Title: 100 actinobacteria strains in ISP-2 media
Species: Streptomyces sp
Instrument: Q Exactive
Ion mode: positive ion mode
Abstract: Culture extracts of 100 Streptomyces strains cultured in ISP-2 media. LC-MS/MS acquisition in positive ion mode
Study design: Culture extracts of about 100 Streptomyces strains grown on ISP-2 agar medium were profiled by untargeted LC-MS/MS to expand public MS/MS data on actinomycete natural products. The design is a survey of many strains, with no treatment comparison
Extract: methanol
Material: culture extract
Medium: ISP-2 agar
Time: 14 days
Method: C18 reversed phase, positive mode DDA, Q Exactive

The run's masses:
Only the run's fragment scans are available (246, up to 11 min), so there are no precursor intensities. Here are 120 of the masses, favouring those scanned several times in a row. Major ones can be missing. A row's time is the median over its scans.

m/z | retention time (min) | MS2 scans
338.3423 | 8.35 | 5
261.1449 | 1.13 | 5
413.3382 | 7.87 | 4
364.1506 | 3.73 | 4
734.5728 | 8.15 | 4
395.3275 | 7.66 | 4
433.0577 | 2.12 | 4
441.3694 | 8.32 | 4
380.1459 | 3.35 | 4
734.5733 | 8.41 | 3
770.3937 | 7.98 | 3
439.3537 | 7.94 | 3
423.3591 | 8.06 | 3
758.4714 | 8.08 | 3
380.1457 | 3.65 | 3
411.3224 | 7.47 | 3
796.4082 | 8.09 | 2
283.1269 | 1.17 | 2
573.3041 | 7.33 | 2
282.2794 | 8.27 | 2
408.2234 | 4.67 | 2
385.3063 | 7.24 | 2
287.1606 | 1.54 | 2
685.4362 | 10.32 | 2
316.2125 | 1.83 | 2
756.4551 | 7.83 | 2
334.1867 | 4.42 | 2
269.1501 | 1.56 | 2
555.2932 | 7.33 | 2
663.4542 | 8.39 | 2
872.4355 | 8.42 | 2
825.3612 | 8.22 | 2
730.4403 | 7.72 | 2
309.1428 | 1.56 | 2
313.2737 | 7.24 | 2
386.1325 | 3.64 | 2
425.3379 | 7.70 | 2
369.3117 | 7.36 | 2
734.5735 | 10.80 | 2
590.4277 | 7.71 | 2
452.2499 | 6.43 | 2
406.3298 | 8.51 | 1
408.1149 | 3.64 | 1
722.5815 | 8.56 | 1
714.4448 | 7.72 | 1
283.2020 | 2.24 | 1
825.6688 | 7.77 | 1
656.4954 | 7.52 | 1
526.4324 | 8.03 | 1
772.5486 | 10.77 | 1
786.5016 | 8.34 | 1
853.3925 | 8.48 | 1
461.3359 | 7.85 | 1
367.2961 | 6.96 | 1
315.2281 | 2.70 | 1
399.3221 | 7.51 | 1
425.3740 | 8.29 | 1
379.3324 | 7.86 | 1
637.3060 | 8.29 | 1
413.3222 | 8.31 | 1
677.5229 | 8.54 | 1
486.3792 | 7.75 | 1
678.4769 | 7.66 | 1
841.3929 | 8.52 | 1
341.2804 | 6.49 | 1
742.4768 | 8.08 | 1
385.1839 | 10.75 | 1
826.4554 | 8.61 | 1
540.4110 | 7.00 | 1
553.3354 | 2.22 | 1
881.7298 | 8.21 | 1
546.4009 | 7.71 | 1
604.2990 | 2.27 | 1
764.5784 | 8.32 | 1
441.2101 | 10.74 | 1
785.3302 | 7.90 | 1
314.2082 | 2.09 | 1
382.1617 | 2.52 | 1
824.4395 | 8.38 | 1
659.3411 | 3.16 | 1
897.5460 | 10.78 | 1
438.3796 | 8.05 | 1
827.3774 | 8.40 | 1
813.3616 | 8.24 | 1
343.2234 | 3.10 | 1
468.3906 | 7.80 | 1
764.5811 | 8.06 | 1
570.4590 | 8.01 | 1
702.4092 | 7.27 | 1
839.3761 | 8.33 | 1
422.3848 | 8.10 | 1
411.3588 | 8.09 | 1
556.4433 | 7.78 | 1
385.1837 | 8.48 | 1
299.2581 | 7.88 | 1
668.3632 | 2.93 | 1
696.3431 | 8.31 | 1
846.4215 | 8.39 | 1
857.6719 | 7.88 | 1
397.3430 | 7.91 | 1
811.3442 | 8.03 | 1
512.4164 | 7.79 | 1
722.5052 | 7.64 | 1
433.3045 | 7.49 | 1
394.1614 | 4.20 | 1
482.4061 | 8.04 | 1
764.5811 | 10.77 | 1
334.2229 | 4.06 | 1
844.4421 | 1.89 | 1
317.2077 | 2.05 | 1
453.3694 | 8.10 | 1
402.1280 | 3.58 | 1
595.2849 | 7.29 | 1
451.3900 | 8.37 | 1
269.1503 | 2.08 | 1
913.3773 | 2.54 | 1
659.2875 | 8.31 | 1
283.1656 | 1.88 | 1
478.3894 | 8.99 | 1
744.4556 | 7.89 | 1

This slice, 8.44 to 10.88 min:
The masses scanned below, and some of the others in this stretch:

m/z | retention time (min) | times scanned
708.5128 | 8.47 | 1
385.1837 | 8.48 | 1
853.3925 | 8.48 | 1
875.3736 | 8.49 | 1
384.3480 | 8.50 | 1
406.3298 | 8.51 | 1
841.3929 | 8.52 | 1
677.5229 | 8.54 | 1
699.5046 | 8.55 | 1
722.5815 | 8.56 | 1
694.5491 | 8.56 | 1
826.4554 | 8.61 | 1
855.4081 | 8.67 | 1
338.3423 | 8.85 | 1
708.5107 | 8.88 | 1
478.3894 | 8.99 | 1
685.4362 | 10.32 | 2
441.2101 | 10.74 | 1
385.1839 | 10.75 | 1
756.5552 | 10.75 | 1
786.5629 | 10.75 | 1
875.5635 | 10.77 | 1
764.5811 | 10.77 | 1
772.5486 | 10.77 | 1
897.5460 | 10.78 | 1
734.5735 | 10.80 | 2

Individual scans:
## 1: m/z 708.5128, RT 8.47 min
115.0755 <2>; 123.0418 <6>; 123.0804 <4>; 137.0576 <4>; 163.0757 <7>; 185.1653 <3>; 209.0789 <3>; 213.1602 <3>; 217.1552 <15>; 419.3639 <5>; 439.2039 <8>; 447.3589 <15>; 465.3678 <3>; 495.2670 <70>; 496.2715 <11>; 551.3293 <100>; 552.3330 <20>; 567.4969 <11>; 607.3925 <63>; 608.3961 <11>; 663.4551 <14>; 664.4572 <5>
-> Best ion formula, uncertain: C37H75NO9P+. This scan alone may not settle the call.

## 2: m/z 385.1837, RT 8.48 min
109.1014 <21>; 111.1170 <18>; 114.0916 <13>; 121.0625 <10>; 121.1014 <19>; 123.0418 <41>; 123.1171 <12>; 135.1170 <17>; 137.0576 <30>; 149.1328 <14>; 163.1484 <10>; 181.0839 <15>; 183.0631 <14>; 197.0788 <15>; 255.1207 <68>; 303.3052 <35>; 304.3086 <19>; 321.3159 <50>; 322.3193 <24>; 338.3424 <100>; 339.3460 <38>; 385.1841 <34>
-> Likely formula C17H30O8 ([M+Na]+, ion C17H30NaO8+).
Peak assignments: 385.1841 C17H30NaO8+ (precursor) | 255.1207 C11H20NaO5+ | 197.0788 C8H14NaO4+ | 183.0631 C7H12NaO4+ | 181.0839 C8H14NaO3+ | 163.1484 C12H19+ | 149.1328 C11H17+ | 137.0576 C6H10NaO2+ | 135.1170 C10H15+ | 123.1171 C9H15+ | 123.0418 C5H8NaO2+ | 121.1014 C9H13+ | 121.0625 C6H10NaO+ | 111.1170 C8H15+ | 109.1014 C8H13+

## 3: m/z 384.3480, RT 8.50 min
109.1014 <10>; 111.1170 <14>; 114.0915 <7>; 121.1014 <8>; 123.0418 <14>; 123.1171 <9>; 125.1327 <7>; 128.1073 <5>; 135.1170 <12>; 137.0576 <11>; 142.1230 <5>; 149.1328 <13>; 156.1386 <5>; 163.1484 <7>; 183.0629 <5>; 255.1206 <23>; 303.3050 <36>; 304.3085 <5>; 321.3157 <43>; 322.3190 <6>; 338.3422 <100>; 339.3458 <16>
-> Likely formula C23H45NO3 ([M+H]+, ion C23H46NO3+).
Peak assignments: 338.3422 C22H44NO+ loss of CH2O2 | 321.3157 C22H41O+ loss of CH5NO2 | 303.3050 C22H39+ | 163.1484 C12H19+ | 156.1386 C9H18NO+ | 149.1328 C11H17+ | 142.1230 C8H16NO+ | 135.1170 C10H15+ | 128.1073 C7H14NO+ | 125.1327 C9H17+ | 123.1171 C9H15+ | 121.1014 C9H13+ | 114.0915 C6H12NO+ | 111.1170 C8H15+ | 109.1014 C8H13+

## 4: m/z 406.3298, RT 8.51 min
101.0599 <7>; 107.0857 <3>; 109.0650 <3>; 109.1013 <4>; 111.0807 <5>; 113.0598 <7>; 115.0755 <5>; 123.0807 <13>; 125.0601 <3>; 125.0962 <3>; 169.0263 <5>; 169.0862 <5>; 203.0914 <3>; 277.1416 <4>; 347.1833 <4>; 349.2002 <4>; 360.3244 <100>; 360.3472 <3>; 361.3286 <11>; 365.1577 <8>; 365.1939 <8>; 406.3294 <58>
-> Appears at about the same time as scan 3, and the two masses fit one molecule, C23H45NO3, as [M+H]+ there and [M+Na]+ here. So this ion is probably C23H45NNaO3+.
Peak assignments: 406.3294 C23H45NNaO3+ (precursor) | 360.3244 C22H43NNaO+ loss of CH2O2 | 169.0862 C9H13O3+ | 123.0807 C8H11O+ | 115.0755 C6H11O2+ | 113.0598 C6H9O2+ | 111.0807 C7H11O+ | 109.1013 C8H13+ | 101.0599 C5H9O2+

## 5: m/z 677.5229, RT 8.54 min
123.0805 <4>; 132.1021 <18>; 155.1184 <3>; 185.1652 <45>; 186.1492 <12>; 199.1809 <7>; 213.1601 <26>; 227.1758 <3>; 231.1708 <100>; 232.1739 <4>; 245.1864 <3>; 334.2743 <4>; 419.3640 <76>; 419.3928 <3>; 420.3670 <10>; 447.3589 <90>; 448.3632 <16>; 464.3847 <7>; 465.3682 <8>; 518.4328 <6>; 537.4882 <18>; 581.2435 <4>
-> Small ions: 132.1021 C6H14NO2+. Candidate ion formulas, none certain: C36H74N2O7P+, score 0.30. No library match.

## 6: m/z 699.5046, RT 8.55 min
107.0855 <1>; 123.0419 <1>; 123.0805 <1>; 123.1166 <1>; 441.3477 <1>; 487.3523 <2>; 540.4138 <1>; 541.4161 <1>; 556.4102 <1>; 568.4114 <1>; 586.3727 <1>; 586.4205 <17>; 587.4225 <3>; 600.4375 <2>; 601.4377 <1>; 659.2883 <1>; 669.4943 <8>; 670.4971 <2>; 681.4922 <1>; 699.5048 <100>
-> Best ion formula, uncertain: C38H68N4NaO6+.
Peak assignments: 699.5048 C38H68N4NaO6+ (precursor) | 681.4922 C38H66N4NaO5+ loss of H2O | 669.4943 C37H66N4NaO5+ loss of CH2O | 123.0805 C8H11O+ | 123.0419 C5H8NaO2+

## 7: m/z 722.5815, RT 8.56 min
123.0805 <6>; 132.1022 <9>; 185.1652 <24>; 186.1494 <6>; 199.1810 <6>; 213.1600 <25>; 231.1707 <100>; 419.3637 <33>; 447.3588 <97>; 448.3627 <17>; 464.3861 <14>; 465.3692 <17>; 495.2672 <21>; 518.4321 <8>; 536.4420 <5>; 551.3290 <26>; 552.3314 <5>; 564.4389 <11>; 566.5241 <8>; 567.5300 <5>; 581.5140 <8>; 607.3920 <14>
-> Small ions: 132.1022 C6H14NO2+, 123.0805 C8H11O+. No formula scored well. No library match.

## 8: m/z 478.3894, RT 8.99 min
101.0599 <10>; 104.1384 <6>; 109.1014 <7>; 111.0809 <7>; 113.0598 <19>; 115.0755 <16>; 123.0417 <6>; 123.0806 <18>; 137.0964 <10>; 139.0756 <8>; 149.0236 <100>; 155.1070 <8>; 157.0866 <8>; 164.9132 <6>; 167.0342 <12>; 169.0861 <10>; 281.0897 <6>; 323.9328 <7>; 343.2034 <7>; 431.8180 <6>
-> Composition C29H52NO4+; not identified further.
Peak assignments: 169.0861 C9H13O3+ | 167.0342 C8H7O4+ | 157.0866 C8H13O3+ | 155.1070 C9H15O2+ | 149.0236 C8H5O3+ | 139.0756 C8H11O2+ | 137.0964 C9H13O+ | 123.0806 C8H11O+ | 115.0755 C6H11O2+ | 113.0598 C6H9O2+ | 111.0809 C7H11O+ | 109.1014 C8H13+ | 101.0599 C5H9O2+

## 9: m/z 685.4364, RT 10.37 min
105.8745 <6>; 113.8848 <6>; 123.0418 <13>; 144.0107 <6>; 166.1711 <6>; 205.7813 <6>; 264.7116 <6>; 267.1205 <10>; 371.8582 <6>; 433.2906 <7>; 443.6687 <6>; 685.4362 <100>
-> Composition C42H63NaO4P+; not identified further. Another ion of the same compound would help confirm this.

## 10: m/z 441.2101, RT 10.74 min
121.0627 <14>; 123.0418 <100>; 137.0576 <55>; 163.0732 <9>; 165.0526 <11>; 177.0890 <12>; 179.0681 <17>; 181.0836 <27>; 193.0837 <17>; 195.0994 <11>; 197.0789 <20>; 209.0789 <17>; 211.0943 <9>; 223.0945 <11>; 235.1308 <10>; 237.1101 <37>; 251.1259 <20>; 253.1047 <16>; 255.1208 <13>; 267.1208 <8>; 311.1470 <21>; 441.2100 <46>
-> Likely formula C20H34O9 ([M+Na]+, ion C20H34NaO9+).
Peak assignments: 441.2100 C20H34NaO9+ (precursor) | 311.1470 C14H24NaO6+ | 267.1208 C12H20NaO5+ | 255.1208 C11H20NaO5+ | 253.1047 C11H18NaO5+ | 251.1259 C12H20NaO4+ | 237.1101 C11H18NaO4+ | 235.1308 C12H20NaO3+ | 223.0945 C10H16NaO4+ | 211.0943 C9H16NaO4+ | 209.0789 C9H14NaO4+ | 197.0789 C8H14NaO4+ | 195.0994 C9H16NaO3+ | 193.0837 C9H14NaO3+ | 181.0836 C8H14NaO3+ | 179.0681 C8H12NaO3+ | 177.0890 C9H14NaO2+ | 165.0526 C7H10NaO3+ | 163.0732 C8H12NaO2+ | 137.0576 C6H10NaO2+ | 123.0418 C5H8NaO2+ | 121.0627 C6H10NaO+

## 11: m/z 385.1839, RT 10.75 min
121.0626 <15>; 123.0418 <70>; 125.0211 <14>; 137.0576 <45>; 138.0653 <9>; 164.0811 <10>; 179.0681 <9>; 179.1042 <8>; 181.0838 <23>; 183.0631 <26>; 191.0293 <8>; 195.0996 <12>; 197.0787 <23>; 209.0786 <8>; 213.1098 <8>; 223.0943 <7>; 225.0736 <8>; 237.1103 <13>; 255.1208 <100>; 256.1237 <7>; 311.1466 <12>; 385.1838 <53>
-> Best ion formula, uncertain: C17H30NaO8+.
Peak assignments: 385.1838 C17H30NaO8+ (precursor) | 311.1466 C14H24NaO6+ loss of C3H6O2 | 255.1208 C11H20NaO5+ | 237.1103 C11H18NaO4+ | 225.0736 C9H14NaO5+ | 223.0943 C10H16NaO4+ | 213.1098 C9H18NaO4+ | 209.0786 C9H14NaO4+ | 197.0787 C8H14NaO4+ | 195.0996 C9H16NaO3+ | 183.0631 C7H12NaO4+ | 181.0838 C8H14NaO3+ | 179.1042 C9H16NaO2+ | 179.0681 C8H12NaO3+ | 137.0576 C6H10NaO2+ | 125.0211 C4H6NaO3+ | 123.0418 C5H8NaO2+ | 121.0626 C6H10NaO+

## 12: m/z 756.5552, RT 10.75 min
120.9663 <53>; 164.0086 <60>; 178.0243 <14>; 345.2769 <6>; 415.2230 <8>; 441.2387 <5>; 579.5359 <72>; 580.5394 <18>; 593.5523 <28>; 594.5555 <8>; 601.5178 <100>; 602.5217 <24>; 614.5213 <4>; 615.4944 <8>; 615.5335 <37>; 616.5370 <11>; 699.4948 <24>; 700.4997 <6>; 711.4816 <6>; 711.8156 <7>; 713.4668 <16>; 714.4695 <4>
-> Likely formula C40H80NO8P ([M+Na]+, ion C40H80NNaO8P+). This scan alone may not settle the call.
Peak assignments: 699.4948 C37H73NaO8P+ loss of C3H7N | 615.5335 C38H72NaO4+ | 593.5523 C38H73O4+ | 579.5359 C37H71O4+ | 441.2387 C21H39NaO6P+ | 345.2769 C21H38NaO2+ | 178.0243 C3H10NNaO4P+ | 164.0086 C2H8NNaO4P+
Chance of each structure for C40H80NO8P [M+Na]+: 19% PE-NMe(18:0/16:0), CCCCCCCCCCCCCCCCCC(=O)OCC(COP(=O)(O)OCCNC)OC(=O)CCCCCCCCCCCCCCC | 14% PE-NMe(16:0/18:0), CCCCCCCCCCCCCCCCCC(=O)OC(COC(=O)CCCCCCCCCCCCCCC)COP(=O)(O)OCCNC | 3% CCCCCCCCCCCCCCCCC(=O)OCC(COP(=O)(O)OCCNC)OC(=O)CCCCCCCCCCCCCCCC | 64% not listed

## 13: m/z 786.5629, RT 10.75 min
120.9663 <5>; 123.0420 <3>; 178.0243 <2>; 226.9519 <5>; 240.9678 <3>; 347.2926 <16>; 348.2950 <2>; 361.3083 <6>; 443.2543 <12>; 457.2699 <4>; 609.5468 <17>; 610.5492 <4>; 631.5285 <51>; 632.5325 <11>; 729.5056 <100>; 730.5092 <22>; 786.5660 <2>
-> A weak lead: PE 36:0;O, C41H82NO9P, [M+Na]+.
Peak assignments: 786.5660 C41H82NNaO9P+ (precursor) | 729.5056 C38H75NaO9P+ loss of C3H7N | 457.2699 C22H43NaO6P+ | 443.2543 C21H41NaO6P+

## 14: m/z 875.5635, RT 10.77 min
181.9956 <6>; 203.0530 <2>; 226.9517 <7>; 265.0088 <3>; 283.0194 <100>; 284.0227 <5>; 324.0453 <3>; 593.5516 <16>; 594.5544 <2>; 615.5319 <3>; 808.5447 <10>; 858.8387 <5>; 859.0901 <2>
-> Likely formula C44H85O13P ([M+Na]+, ion C44H85NaO13P+). Class: Glycerophospholipids.
Peak assignments: 593.5516 C38H73O4+ | 283.0194 C6H13NaO9P+

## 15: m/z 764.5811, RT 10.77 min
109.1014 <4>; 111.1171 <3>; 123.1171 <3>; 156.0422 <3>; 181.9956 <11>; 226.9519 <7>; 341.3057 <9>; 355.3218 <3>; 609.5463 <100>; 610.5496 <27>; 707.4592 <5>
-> Comes out with scan 13, and the two masses fit one molecule, C41H82NO9P, as [M+Na]+ there and [M+H]+ here. That would make the ion C41H83NO9P+.
Peak assignments: 609.5463 C38H73O5+ | 156.0422 C3H11NO4P+ | 123.1171 C9H15+ | 111.1171 C8H15+ | 109.1014 C8H13+

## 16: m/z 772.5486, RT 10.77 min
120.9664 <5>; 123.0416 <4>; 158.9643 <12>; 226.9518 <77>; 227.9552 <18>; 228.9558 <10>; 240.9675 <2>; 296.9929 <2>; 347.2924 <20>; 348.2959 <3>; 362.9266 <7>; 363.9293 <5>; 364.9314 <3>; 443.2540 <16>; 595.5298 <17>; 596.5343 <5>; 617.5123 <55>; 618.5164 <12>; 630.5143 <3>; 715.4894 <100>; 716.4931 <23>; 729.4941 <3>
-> Best ion formula, uncertain: C40H80NNaO9P+.
Peak assignments: 715.4894 C37H73NaO9P+ loss of C3H7N | 443.2540 C21H41NaO6P+ | 347.2924 C21H40NaO2+ | 123.0416 C5H8NaO2+

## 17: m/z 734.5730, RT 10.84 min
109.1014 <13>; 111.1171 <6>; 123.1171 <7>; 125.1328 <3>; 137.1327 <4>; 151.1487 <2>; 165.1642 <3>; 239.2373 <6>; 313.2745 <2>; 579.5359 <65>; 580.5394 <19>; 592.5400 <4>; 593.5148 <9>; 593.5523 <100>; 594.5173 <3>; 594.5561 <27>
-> Comes out with scan 12, and together they fit one molecule, C40H80NO8P, as [M+Na]+ there and [M+H]+ here. phosphatidylethanolamine; PE 35:0; C40H80NO8P; [M+H]+. Sum composition; the individual chains are not resolved.
Peak assignments: 593.5523 C38H73O4+ | 593.5148 C37H69O5+ | 592.5400 C34H75NO4P+ | 579.5359 C37H71O4+ | 239.2373 C16H31O+ | 137.1327 C10H17+ | 123.1171 C9H15+ | 111.1171 C8H15+ | 109.1014 C8H13+

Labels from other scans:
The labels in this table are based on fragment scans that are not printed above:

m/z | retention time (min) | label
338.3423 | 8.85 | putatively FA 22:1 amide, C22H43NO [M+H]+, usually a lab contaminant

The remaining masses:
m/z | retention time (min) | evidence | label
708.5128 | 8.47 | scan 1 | tentatively C37H75NO9P+
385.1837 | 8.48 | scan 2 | probably C17H30O8 [M+Na]+
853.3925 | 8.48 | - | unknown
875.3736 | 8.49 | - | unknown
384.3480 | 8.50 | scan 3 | probably C23H45NO3 [M+H]+
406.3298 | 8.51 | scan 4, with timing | probably [M+Na]+ of the molecule that gives 384.3480 (C23H45NO3)
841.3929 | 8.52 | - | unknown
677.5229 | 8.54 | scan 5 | unknown
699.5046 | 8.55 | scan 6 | tentatively C38H68N4NaO6+
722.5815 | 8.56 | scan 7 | unknown
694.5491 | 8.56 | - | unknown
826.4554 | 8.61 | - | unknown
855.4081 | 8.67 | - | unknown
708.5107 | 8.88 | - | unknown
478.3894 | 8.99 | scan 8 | C29H52NO4+
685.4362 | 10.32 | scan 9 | probably C42H63NaO4P+
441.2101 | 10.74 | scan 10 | probably C20H34O9 [M+Na]+
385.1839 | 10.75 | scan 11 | tentatively C17H30NaO8+
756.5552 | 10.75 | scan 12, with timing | probably [M+Na]+ of the molecule that gives 734.5735 (PE 35:0)
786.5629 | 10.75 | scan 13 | tentatively PE 36:0;O, C41H82NO9P [M+Na]+
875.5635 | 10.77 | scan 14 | probably C44H85O13P [M+Na]+
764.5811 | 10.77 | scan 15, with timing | probably [M+H]+ of the molecule that gives 786.5629 (tentatively PE 36:0;O)
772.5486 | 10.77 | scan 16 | tentatively C40H80NNaO9P+
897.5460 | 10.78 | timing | probably [M+2Na-H]+ of the molecule that gives 875.5635 (C44H85O13P)
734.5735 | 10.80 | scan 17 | PE 35:0, C40H80NO8P [M+H]+

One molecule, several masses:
- At 8.50 min, 2 masses probably come from one molecule, C23H45NO3: 384.3480 [M+H]+ and 406.3298 [M+Na]+.
- At 10.75 min, 2 masses probably come from one molecule, tentatively PE 36:0;O (C41H82NO9P): 786.5629 [M+Na]+ and 764.5811 [M+H]+.
- At 10.77 min, 2 masses probably come from one molecule, C44H85O13P: 875.5635 [M+Na]+ and 897.5460 [M+2Na-H]+.
- At 10.80 min, 2 masses probably come from one molecule, PE 35:0 (C40H80NO8P): 734.5735 [M+H]+ and 756.5552 [M+Na]+.